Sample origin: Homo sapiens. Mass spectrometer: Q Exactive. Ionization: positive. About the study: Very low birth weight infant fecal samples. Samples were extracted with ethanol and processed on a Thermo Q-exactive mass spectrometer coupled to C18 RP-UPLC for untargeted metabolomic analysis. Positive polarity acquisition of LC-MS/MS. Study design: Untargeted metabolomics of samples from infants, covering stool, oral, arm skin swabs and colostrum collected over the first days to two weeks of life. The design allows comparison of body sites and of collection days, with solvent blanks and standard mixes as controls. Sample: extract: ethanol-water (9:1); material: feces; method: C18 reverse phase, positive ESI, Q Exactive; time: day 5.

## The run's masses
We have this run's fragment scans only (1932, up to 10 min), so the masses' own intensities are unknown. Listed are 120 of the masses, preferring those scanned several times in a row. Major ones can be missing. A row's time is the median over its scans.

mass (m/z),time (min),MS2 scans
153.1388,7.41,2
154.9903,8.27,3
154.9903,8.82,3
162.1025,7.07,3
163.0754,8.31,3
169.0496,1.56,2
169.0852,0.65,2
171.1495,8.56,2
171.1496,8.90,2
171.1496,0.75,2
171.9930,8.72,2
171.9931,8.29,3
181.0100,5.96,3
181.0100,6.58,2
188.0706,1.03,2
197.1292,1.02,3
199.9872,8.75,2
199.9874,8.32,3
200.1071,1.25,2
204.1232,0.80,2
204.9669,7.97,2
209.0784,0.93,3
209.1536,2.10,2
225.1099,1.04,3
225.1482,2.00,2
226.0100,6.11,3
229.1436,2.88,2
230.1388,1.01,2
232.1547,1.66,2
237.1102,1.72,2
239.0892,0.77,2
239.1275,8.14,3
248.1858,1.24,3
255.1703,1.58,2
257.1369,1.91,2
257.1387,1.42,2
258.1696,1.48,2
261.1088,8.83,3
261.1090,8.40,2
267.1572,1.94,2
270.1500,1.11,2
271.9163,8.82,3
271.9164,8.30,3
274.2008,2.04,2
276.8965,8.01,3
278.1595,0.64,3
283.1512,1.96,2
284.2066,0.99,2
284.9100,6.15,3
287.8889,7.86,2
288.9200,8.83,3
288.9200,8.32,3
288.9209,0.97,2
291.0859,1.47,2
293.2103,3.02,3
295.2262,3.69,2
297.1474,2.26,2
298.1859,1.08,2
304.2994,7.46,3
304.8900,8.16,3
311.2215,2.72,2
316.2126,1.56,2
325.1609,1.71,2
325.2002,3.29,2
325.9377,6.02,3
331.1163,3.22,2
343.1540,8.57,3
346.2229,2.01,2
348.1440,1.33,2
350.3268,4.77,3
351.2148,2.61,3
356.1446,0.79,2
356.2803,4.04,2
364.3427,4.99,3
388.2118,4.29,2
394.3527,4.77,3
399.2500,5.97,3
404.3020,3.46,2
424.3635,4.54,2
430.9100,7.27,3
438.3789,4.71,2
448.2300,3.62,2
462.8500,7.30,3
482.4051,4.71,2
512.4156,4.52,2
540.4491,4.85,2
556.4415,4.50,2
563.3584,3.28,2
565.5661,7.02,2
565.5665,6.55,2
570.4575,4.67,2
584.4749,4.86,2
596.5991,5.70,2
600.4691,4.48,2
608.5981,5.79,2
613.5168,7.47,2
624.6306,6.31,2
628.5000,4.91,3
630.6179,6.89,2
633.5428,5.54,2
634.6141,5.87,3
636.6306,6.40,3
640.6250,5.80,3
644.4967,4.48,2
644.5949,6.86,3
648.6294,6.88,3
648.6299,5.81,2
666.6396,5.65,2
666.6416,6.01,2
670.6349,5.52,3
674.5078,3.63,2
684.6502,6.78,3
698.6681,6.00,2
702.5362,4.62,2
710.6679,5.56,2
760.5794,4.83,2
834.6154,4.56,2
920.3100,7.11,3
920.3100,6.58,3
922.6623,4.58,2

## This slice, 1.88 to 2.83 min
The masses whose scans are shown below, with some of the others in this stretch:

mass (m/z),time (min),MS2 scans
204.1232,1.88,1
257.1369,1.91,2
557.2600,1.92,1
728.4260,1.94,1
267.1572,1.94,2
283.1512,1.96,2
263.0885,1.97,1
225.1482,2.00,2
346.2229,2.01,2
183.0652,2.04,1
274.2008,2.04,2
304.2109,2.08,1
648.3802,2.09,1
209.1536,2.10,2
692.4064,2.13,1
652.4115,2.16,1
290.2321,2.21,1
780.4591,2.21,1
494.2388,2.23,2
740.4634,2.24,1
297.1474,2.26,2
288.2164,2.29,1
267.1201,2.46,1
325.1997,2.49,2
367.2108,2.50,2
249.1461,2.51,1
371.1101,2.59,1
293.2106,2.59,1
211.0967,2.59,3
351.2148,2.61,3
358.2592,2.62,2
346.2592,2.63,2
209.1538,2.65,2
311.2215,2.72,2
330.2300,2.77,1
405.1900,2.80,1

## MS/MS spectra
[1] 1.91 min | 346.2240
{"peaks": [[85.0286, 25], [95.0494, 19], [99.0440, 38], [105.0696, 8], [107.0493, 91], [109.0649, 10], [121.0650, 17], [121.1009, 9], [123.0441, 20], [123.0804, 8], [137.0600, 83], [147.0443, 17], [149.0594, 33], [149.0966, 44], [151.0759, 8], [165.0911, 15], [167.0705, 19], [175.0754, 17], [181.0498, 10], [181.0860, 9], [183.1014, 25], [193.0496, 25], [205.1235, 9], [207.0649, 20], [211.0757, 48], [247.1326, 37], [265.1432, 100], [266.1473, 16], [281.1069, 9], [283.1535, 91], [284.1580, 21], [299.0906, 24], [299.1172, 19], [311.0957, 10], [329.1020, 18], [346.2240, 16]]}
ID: Ion C17H32NO6+, likely [M+NH4]+ of C17H28O6; structure open. Estimated probability 0.77.
Annotated peaks: 346.2240 C17H32NO6+ (precursor); 283.1535 C15H23O5+; 265.1432 C15H21O4+; 247.1326 C15H19O3+; 183.1014 C10H15O3+; 181.0860 C10H13O3+; 181.0498 C9H9O4+; 175.0754 C11H11O2+; 167.0705 C9H11O3+; 165.0911 C10H13O2+; 151.0759 C9H11O2+; 149.0966 C10H13O+; 149.0594 C9H9O2+; 147.0443 C9H7O2+; 137.0600 C8H9O2+; 123.0804 C8H11O+; 123.0441 C7H7O2+; 121.1009 C9H13+; 121.0650 C8H9O+; 109.0649 C7H9O+; 107.0493 C7H7O+; 105.0696 C8H9+; 99.0440 C5H7O2+; 95.0494 C6H7O+; 85.0286 C4H5O2+

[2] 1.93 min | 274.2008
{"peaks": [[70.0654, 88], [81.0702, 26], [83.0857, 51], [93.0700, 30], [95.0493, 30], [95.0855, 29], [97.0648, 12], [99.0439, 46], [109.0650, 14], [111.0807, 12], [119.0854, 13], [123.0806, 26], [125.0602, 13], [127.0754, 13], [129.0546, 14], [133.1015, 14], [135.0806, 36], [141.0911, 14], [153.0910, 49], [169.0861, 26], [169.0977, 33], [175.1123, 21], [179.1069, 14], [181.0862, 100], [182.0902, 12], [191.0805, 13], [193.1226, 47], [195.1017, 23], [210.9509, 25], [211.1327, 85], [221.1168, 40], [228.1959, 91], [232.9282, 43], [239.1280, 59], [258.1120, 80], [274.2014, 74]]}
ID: Ion C14H28NO4+, likely [M]+ of C14H28NO4; structure open. This scan alone may not settle the call. Estimated probability 0.79.
Structure candidates for C14H28NO4 [M]+, most likely first: 2-(8-carboxyoctanoyloxy)ethyl-trimethylazanium, C[N+](C)(C)CCOC(=O)CCCCCCCC(=O)O (in silico) (0.10); something else (0.90)
Annotated peaks: 274.2014 C14H28NO4+ (precursor); 228.1959 C13H26NO2+; 211.1327 C12H19O3+; 193.1226 C12H17O2+; 179.1069 C11H15O2+; 175.1123 C12H15O+; 141.0911 C8H13O2+; 135.0806 C9H11O+; 133.1015 C10H13+; 129.0546 C6H9O3+; 127.0754 C7H11O2+; 125.0602 C7H9O2+; 123.0806 C8H11O+; 119.0854 C9H11+; 111.0807 C7H11O+; 109.0650 C7H9O+; 99.0439 C5H7O2+; 97.0648 C6H9O+; 95.0855 C7H11+; 95.0493 C6H7O+; 93.0700 C7H9+; 83.0857 C6H11+; 81.0702 C6H9+; 70.0654 C4H8N+

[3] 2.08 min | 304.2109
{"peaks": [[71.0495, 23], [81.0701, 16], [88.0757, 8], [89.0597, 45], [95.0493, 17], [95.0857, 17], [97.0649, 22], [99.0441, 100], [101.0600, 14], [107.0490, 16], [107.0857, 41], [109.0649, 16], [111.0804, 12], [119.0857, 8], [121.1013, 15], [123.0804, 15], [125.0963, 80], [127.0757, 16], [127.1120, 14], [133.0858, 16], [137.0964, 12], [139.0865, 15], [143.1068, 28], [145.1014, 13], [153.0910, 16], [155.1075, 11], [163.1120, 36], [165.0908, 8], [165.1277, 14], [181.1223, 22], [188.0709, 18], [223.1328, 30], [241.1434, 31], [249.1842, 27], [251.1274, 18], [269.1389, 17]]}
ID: Best ion formula, uncertain: C15H30NO5+. This scan alone may not settle the call. Estimated probability 0.65.
Annotated peaks: 241.1434 C13H21O4+; 223.1328 C13H19O3+; 165.1277 C11H17O+; 165.0908 C10H13O2+; 163.1120 C11H15O+; 155.1075 C9H15O2+; 153.0910 C9H13O2+; 145.1014 C11H13+; 143.1068 C8H15O2+; 137.0964 C9H13O+; 133.0858 C6H13O3+; 127.1120 C8H15O+; 127.0757 C7H11O2+; 125.0963 C8H13O+; 123.0804 C8H11O+; 121.1013 C9H13+; 119.0857 C9H11+; 111.0804 C7H11O+; 109.0649 C7H9O+; 107.0857 C8H11+; 107.0490 C7H7O+; 101.0600 C5H9O2+; 99.0441 C5H7O2+; 97.0649 C6H9O+; 95.0857 C7H11+; 95.0493 C6H7O+; 89.0597 C4H9O2+; 88.0757 C4H10NO+; 81.0701 C6H9+; 71.0495 C4H7O+

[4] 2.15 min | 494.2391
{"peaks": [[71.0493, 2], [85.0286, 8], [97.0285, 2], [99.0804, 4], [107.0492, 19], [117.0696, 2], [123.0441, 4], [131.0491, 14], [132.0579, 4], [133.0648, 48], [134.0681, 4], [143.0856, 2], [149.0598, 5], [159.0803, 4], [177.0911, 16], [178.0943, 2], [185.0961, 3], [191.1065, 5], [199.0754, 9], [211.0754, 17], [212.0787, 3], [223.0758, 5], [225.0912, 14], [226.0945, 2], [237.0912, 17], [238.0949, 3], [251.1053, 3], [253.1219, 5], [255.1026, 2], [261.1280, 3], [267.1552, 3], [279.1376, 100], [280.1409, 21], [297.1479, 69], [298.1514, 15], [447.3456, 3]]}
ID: Ion C25H36NO9+, likely [M+NH4]+ of C25H32O9; structure open. Estimated probability 0.85.
Annotated peaks: 297.1479 C19H21O3+; 253.1219 C17H17O2+; 237.0912 C16H13O2+; 225.0912 C15H13O2+; 223.0758 C15H11O2+; 211.0754 C14H11O2+; 199.0754 C13H11O2+; 191.1065 C12H15O2+; 177.0911 C11H13O2+; 149.0598 C9H9O2+; 133.0648 C9H9O+; 131.0491 C9H7O+; 107.0492 C7H7O+; 85.0286 C4H5O2+

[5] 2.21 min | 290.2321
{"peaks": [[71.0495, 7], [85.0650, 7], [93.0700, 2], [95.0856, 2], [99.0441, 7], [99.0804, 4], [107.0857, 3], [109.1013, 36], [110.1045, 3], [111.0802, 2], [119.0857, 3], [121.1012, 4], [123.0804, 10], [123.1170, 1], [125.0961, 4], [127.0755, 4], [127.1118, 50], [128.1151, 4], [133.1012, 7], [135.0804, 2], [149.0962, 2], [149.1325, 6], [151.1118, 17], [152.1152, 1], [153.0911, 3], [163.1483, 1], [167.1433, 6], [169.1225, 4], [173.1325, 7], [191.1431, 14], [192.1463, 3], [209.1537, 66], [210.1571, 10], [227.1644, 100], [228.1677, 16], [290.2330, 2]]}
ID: Ion C15H32NO4+, likely [M+NH4]+ of C15H28O4; structure open. Estimated probability 0.85.
Annotated peaks: 290.2330 C15H32NO4+ (precursor); 227.1644 C13H23O3+; 209.1537 C13H21O2+; 191.1431 C13H19O+; 173.1325 C13H17+; 151.1118 C10H15O+; 149.1325 C11H17+; 133.1012 C10H13+; 127.1118 C8H15O+; 123.0804 C8H11O+; 121.1012 C9H13+; 109.1013 C8H13+; 99.0441 C5H7O2+; 85.0650 C5H9O+; 71.0495 C4H7O+

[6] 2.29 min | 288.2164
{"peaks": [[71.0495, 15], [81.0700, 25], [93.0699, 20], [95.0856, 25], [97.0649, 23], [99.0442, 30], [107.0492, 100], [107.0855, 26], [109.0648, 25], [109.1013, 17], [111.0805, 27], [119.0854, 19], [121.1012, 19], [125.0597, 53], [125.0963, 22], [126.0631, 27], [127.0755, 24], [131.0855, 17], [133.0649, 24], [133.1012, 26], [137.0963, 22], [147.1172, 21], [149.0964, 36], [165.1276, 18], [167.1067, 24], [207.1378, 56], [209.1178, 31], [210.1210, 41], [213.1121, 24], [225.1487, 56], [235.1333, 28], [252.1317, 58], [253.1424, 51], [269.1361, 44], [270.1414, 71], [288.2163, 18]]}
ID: Best ion formula, uncertain: C15H30NO4+. This scan alone may not settle the call. Estimated probability 0.89.
Annotated peaks: 288.2163 C15H30NO4+ (precursor); 225.1487 C13H21O3+; 207.1378 C13H19O2+; 149.0964 C10H13O+; 147.1172 C11H15+; 137.0963 C9H13O+; 133.1012 C10H13+; 133.0649 C9H9O+; 131.0855 C10H11+; 127.0755 C7H11O2+; 125.0963 C8H13O+; 125.0597 C7H9O2+; 121.1012 C9H13+; 119.0854 C9H11+; 111.0805 C7H11O+; 109.1013 C8H13+; 109.0648 C7H9O+; 107.0855 C8H11+; 107.0492 C7H7O+; 99.0442 C5H7O2+; 97.0649 C6H9O+; 95.0856 C7H11+; 93.0699 C7H9+; 81.0700 C6H9+; 71.0495 C4H7O+

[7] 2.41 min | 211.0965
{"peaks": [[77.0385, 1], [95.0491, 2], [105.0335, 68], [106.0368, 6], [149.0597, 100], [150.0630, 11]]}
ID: [M+H]+ of C11H14O4; a weak lead is 2-(2-Hydroxyethoxy)ethyl benzoate, O=C(OCCOCCO)c1ccccc1 or something close to it. Estimated probability 0.52.
Structure candidates for C11H14O4 [M+H]+, most likely first: 2-(2-Hydroxyethoxy)ethyl benzoate, O=C(OCCOCCO)c1ccccc1 (0.22); something else (0.78)
Annotated peaks: 149.0597 C9H9O2+; 105.0335 C7H5O+

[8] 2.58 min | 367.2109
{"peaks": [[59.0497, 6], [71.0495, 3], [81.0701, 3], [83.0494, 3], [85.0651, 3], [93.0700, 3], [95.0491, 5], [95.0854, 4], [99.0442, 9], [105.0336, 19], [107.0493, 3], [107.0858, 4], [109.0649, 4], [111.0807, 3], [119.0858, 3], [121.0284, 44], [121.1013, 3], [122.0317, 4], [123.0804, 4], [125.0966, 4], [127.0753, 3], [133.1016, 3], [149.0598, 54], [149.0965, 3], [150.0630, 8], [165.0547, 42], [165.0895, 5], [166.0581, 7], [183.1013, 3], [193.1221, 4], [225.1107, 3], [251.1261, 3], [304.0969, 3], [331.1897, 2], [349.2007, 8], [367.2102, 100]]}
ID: Ion C20H31O6+, likely [M+H]+ of C20H30O6; structure open. Estimated probability 0.78.
Annotated peaks: 367.2102 C20H31O6+ (precursor); 349.2007 C20H29O5+; 331.1897 C20H27O4+; 251.1261 C14H19O4+; 225.1107 C12H17O4+; 193.1221 C12H17O2+; 183.1013 C10H15O3+; 165.0547 C9H9O3+; 149.0965 C10H13O+; 149.0598 C9H9O2+; 133.1016 C10H13+; 127.0753 C7H11O2+; 125.0966 C8H13O+; 123.0804 C8H11O+; 121.1013 C9H13+; 121.0284 C7H5O2+; 119.0858 C9H11+; 111.0807 C7H11O+; 109.0649 C7H9O+; 107.0858 C8H11+; 107.0493 C7H7O+; 105.0336 C7H5O+; 99.0442 C5H7O2+; 95.0854 C7H11+; 95.0491 C6H7O+; 93.0700 C7H9+; 85.0651 C5H9O+; 83.0494 C5H7O+; 81.0701 C6H9+; 71.0495 C4H7O+; 59.0497 C3H7O+

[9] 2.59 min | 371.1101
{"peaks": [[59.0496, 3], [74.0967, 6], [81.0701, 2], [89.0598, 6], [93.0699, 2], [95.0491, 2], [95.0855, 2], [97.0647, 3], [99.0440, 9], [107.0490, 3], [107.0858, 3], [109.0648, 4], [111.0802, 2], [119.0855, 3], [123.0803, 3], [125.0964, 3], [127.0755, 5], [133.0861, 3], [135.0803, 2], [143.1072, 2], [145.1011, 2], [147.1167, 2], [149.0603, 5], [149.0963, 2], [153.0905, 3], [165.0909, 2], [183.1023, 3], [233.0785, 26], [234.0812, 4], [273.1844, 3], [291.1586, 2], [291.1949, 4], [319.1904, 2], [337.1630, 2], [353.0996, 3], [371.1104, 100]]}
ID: Ion C18H20NaO7+, likely [M+Na]+ of C18H20O7; structure open. Estimated probability 0.87.
Annotated peaks: 371.1104 C18H20NaO7+ (precursor); 353.0996 C18H18NaO6+; 233.0785 C11H14NaO4+; 183.1023 C10H15O3+; 165.0909 C10H13O2+; 153.0905 C9H13O2+; 149.0963 C10H13O+; 149.0603 C9H9O2+; 147.1167 C11H15+; 145.1011 C11H13+; 143.1072 C8H15O2+; 135.0803 C9H11O+; 133.0861 C6H13O3+; 127.0755 C7H11O2+; 125.0964 C8H13O+; 123.0803 C8H11O+; 119.0855 C9H11+; 111.0802 C7H11O+; 109.0648 C7H9O+; 107.0858 C8H11+; 107.0490 C7H7O+; 99.0440 C5H7O2+; 97.0647 C6H9O+; 95.0855 C7H11+; 95.0491 C6H7O+; 93.0699 C7H9+; 89.0598 C4H9O2+; 81.0701 C6H9+; 59.0496 C3H7O+

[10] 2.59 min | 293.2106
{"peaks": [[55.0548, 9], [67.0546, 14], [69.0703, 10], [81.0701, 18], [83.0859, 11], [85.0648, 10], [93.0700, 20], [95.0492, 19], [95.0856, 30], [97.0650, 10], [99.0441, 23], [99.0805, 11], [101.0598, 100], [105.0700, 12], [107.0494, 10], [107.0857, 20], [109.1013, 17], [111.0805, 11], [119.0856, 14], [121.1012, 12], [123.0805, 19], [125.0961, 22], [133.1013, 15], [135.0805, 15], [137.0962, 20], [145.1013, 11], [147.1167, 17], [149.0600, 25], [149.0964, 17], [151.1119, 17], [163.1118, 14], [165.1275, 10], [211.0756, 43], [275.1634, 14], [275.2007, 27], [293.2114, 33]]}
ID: Ion C18H29O3+, likely [M+H]+ of C18H28O3; structure open. Estimated probability 0.76.
Annotated peaks: 293.2114 C18H29O3+ (precursor); 275.2007 C18H27O2+; 165.1275 C11H17O+; 163.1118 C11H15O+; 151.1119 C10H15O+; 149.0964 C10H13O+; 149.0600 C9H9O2+; 147.1167 C11H15+; 145.1013 C11H13+; 137.0962 C9H13O+; 135.0805 C9H11O+; 133.1013 C10H13+; 125.0961 C8H13O+; 123.0805 C8H11O+; 121.1012 C9H13+; 119.0856 C9H11+; 111.0805 C7H11O+; 109.1013 C8H13+; 107.0857 C8H11+; 107.0494 C7H7O+; 105.0700 C8H9+; 101.0598 C5H9O2+; 99.0805 C6H11O+; 99.0441 C5H7O2+; 97.0650 C6H9O+; 95.0856 C7H11+; 95.0492 C6H7O+; 93.0700 C7H9+; 85.0648 C5H9O+; 83.0859 C6H11+; 81.0701 C6H9+; 69.0703 C5H9+; 67.0546 C5H7+; 55.0548 C4H7+

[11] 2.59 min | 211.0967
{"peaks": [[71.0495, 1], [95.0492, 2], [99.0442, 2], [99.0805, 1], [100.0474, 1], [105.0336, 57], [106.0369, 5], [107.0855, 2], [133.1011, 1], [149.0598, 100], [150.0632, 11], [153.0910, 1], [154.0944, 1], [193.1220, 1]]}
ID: [M+H]+ of C11H14O4; a weak lead is 2-(2-Hydroxyethoxy)ethyl benzoate, O=C(OCCOCCO)c1ccccc1 or something close to it. Estimated probability 0.52. Class: Benzene and substituted derivatives.
Structure candidates for C11H14O4 [M+H]+, most likely first: 2-(2-Hydroxyethoxy)ethyl benzoate, O=C(OCCOCCO)c1ccccc1 (0.44); something else (0.56)
Annotated peaks: 149.0598 C9H9O2+; 105.0336 C7H5O+

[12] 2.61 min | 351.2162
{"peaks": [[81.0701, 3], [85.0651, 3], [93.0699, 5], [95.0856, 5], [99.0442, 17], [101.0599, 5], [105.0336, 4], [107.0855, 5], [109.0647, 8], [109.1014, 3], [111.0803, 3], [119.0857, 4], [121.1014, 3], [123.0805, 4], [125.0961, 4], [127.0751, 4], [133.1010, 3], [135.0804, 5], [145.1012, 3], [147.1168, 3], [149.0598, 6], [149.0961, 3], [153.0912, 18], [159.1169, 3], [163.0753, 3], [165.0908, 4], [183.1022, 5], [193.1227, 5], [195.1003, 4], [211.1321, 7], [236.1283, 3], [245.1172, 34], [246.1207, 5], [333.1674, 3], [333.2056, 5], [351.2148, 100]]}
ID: The ion is C20H31O5+. This scan alone may not settle the call. Estimated probability 0.98.
Annotated peaks: 351.2148 C20H31O5+ (precursor); 333.2056 C20H29O4+; 211.1321 C12H19O3+; 195.1003 C11H15O3+; 193.1227 C12H17O2+; 183.1022 C10H15O3+; 165.0908 C10H13O2+; 163.0753 C10H11O2+; 159.1169 C12H15+; 153.0912 C9H13O2+; 149.0961 C10H13O+; 149.0598 C9H9O2+; 147.1168 C11H15+; 145.1012 C11H13+; 135.0804 C9H11O+; 133.1010 C10H13+; 127.0751 C7H11O2+; 125.0961 C8H13O+; 123.0805 C8H11O+; 121.1014 C9H13+; 119.0857 C9H11+; 111.0803 C7H11O+; 109.1014 C8H13+; 109.0647 C7H9O+; 107.0855 C8H11+; 105.0336 C7H5O+; 101.0599 C5H9O2+; 99.0442 C5H7O2+; 95.0856 C7H11+; 93.0699 C7H9+; 85.0651 C5H9O+; 81.0701 C6H9+

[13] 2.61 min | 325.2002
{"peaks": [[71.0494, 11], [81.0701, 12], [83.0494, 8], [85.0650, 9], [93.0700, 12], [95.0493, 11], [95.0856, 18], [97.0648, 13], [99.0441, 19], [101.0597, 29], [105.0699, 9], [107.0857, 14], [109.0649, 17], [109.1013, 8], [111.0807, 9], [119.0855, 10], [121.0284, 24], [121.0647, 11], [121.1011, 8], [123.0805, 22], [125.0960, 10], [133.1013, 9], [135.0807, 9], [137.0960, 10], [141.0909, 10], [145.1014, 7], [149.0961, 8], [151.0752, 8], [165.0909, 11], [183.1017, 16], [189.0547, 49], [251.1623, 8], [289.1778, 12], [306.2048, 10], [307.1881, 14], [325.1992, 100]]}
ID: The ion is C18H29O5+. Estimated probability 0.92.
Annotated peaks: 325.1992 C18H29O5+ (precursor); 289.1778 C18H25O3+; 183.1017 C10H15O3+; 165.0909 C10H13O2+; 151.0752 C9H11O2+; 149.0961 C10H13O+; 145.1014 C11H13+; 141.0909 C8H13O2+; 137.0960 C9H13O+; 135.0807 C9H11O+; 133.1013 C10H13+; 125.0960 C8H13O+; 123.0805 C8H11O+; 121.1011 C9H13+; 121.0647 C8H9O+; 121.0284 C7H5O2+; 119.0855 C9H11+; 111.0807 C7H11O+; 109.1013 C8H13+; 109.0649 C7H9O+; 107.0857 C8H11+; 105.0699 C8H9+; 101.0597 C5H9O2+; 99.0441 C5H7O2+; 97.0648 C6H9O+; 95.0856 C7H11+; 95.0493 C6H7O+; 93.0700 C7H9+; 85.0650 C5H9O+; 83.0494 C5H7O+; 81.0701 C6H9+; 71.0494 C4H7O+

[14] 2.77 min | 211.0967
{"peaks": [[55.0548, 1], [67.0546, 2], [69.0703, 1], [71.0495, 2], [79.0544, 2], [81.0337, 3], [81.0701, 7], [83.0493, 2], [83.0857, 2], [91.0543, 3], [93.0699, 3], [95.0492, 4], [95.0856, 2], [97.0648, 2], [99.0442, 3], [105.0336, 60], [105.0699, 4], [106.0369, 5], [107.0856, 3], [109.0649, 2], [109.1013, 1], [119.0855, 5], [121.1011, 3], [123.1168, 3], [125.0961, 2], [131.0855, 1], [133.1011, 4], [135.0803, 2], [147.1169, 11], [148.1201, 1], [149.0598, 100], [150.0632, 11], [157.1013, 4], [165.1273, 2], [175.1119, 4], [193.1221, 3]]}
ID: [M+H]+ of C11H14O4; a weak lead is 2-(2-Hydroxyethoxy)ethyl benzoate, O=C(OCCOCCO)c1ccccc1 or something close to it. Estimated probability 0.52. Class: Benzene and substituted derivatives.
Structure candidates for C11H14O4 [M+H]+, most likely first: 2-(2-Hydroxyethoxy)ethyl benzoate, O=C(OCCOCCO)c1ccccc1 (0.42); something else (0.58)
Annotated peaks: 149.0598 C9H9O2+; 133.1011 C10H13+; 119.0855 C9H11+; 105.0699 C8H9+; 105.0336 C7H5O+; 81.0701 C6H9+

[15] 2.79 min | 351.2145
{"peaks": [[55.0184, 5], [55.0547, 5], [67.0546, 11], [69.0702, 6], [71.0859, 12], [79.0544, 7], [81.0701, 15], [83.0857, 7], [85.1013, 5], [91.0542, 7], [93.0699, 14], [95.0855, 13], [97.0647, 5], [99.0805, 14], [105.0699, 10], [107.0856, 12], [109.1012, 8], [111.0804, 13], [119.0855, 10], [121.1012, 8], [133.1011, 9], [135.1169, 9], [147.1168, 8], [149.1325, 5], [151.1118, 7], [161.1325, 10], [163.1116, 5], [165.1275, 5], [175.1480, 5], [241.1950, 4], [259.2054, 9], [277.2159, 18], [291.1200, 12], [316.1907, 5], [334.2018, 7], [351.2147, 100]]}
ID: Best ion formula, uncertain: C20H31O5+. This scan alone may not settle the call. Estimated probability 0.81.
Annotated peaks: 351.2147 C20H31O5+ (precursor); 277.2159 C18H29O2+; 259.2054 C18H27O+; 241.1950 C18H25+; 175.1480 C13H19+; 165.1275 C11H17O+; 163.1116 C11H15O+; 161.1325 C12H17+; 151.1118 C10H15O+; 149.1325 C11H17+; 147.1168 C11H15+; 135.1169 C10H15+; 133.1011 C10H13+; 121.1012 C9H13+; 119.0855 C9H11+; 111.0804 C7H11O+; 109.1012 C8H13+; 107.0856 C8H11+; 105.0699 C8H9+; 99.0805 C6H11O+; 97.0647 C6H9O+; 95.0855 C7H11+; 93.0699 C7H9+; 91.0542 C7H7+; 85.1013 C6H13+; 83.0857 C6H11+; 81.0701 C6H9+; 79.0544 C6H7+; 71.0859 C5H11+; 69.0702 C5H9+; 67.0546 C5H7+; 55.0547 C4H7+; 55.0184 C3H3O+

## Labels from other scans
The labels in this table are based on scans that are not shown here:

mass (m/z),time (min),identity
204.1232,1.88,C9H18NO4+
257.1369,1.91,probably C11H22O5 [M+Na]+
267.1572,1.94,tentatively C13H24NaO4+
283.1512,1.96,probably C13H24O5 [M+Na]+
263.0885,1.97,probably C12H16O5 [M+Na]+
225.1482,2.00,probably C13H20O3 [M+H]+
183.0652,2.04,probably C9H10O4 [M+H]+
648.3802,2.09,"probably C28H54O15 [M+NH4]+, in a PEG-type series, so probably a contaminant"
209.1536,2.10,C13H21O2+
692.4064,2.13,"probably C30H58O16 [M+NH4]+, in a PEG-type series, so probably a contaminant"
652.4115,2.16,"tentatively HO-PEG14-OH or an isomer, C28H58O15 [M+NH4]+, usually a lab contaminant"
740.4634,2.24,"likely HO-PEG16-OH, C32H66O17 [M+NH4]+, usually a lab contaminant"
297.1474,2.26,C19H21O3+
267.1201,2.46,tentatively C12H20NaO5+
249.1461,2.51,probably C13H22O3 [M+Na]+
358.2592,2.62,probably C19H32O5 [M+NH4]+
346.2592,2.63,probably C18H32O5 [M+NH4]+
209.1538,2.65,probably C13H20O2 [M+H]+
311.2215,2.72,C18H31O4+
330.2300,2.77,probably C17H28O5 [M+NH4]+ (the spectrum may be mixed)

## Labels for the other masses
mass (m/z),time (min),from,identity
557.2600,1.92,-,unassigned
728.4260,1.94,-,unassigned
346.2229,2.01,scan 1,probably C17H28O6 [M+NH4]+
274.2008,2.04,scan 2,probably C14H28NO4 [M]+
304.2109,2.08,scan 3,tentatively C15H30NO5+
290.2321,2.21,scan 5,probably C15H28O4 [M+NH4]+
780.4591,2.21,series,"probably a PEG-type polymer or detergent, one of a series with steps of C2H4O"
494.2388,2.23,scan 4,probably C25H32O9 [M+NH4]+
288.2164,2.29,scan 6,tentatively C15H30NO4+
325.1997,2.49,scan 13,C18H29O5+
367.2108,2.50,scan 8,probably C20H30O6 [M+H]+
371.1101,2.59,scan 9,probably C18H20O7 [M+Na]+
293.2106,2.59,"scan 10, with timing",probably [M+H-2H2O]+ of the molecule that gives 346.2592 (C18H32O5)
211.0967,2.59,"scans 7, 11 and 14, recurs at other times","tentatively 2-(2-Hydroxyethoxy)ethyl benzoate or an isomer, C11H14O4 [M+H]+, usually a lab contaminant (perhaps background, or a peak's tail)"
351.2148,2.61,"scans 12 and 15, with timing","probably C20H31O5+, though it may just be [M+Na]+ of the molecule that gives 346.2592 (C18H32O5)"
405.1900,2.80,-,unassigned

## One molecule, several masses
- At 2.63 min, 2 masses probably come from one molecule, C18H32O5: 346.2592 [M+NH4]+ and 293.2106 [M+H-2H2O]+.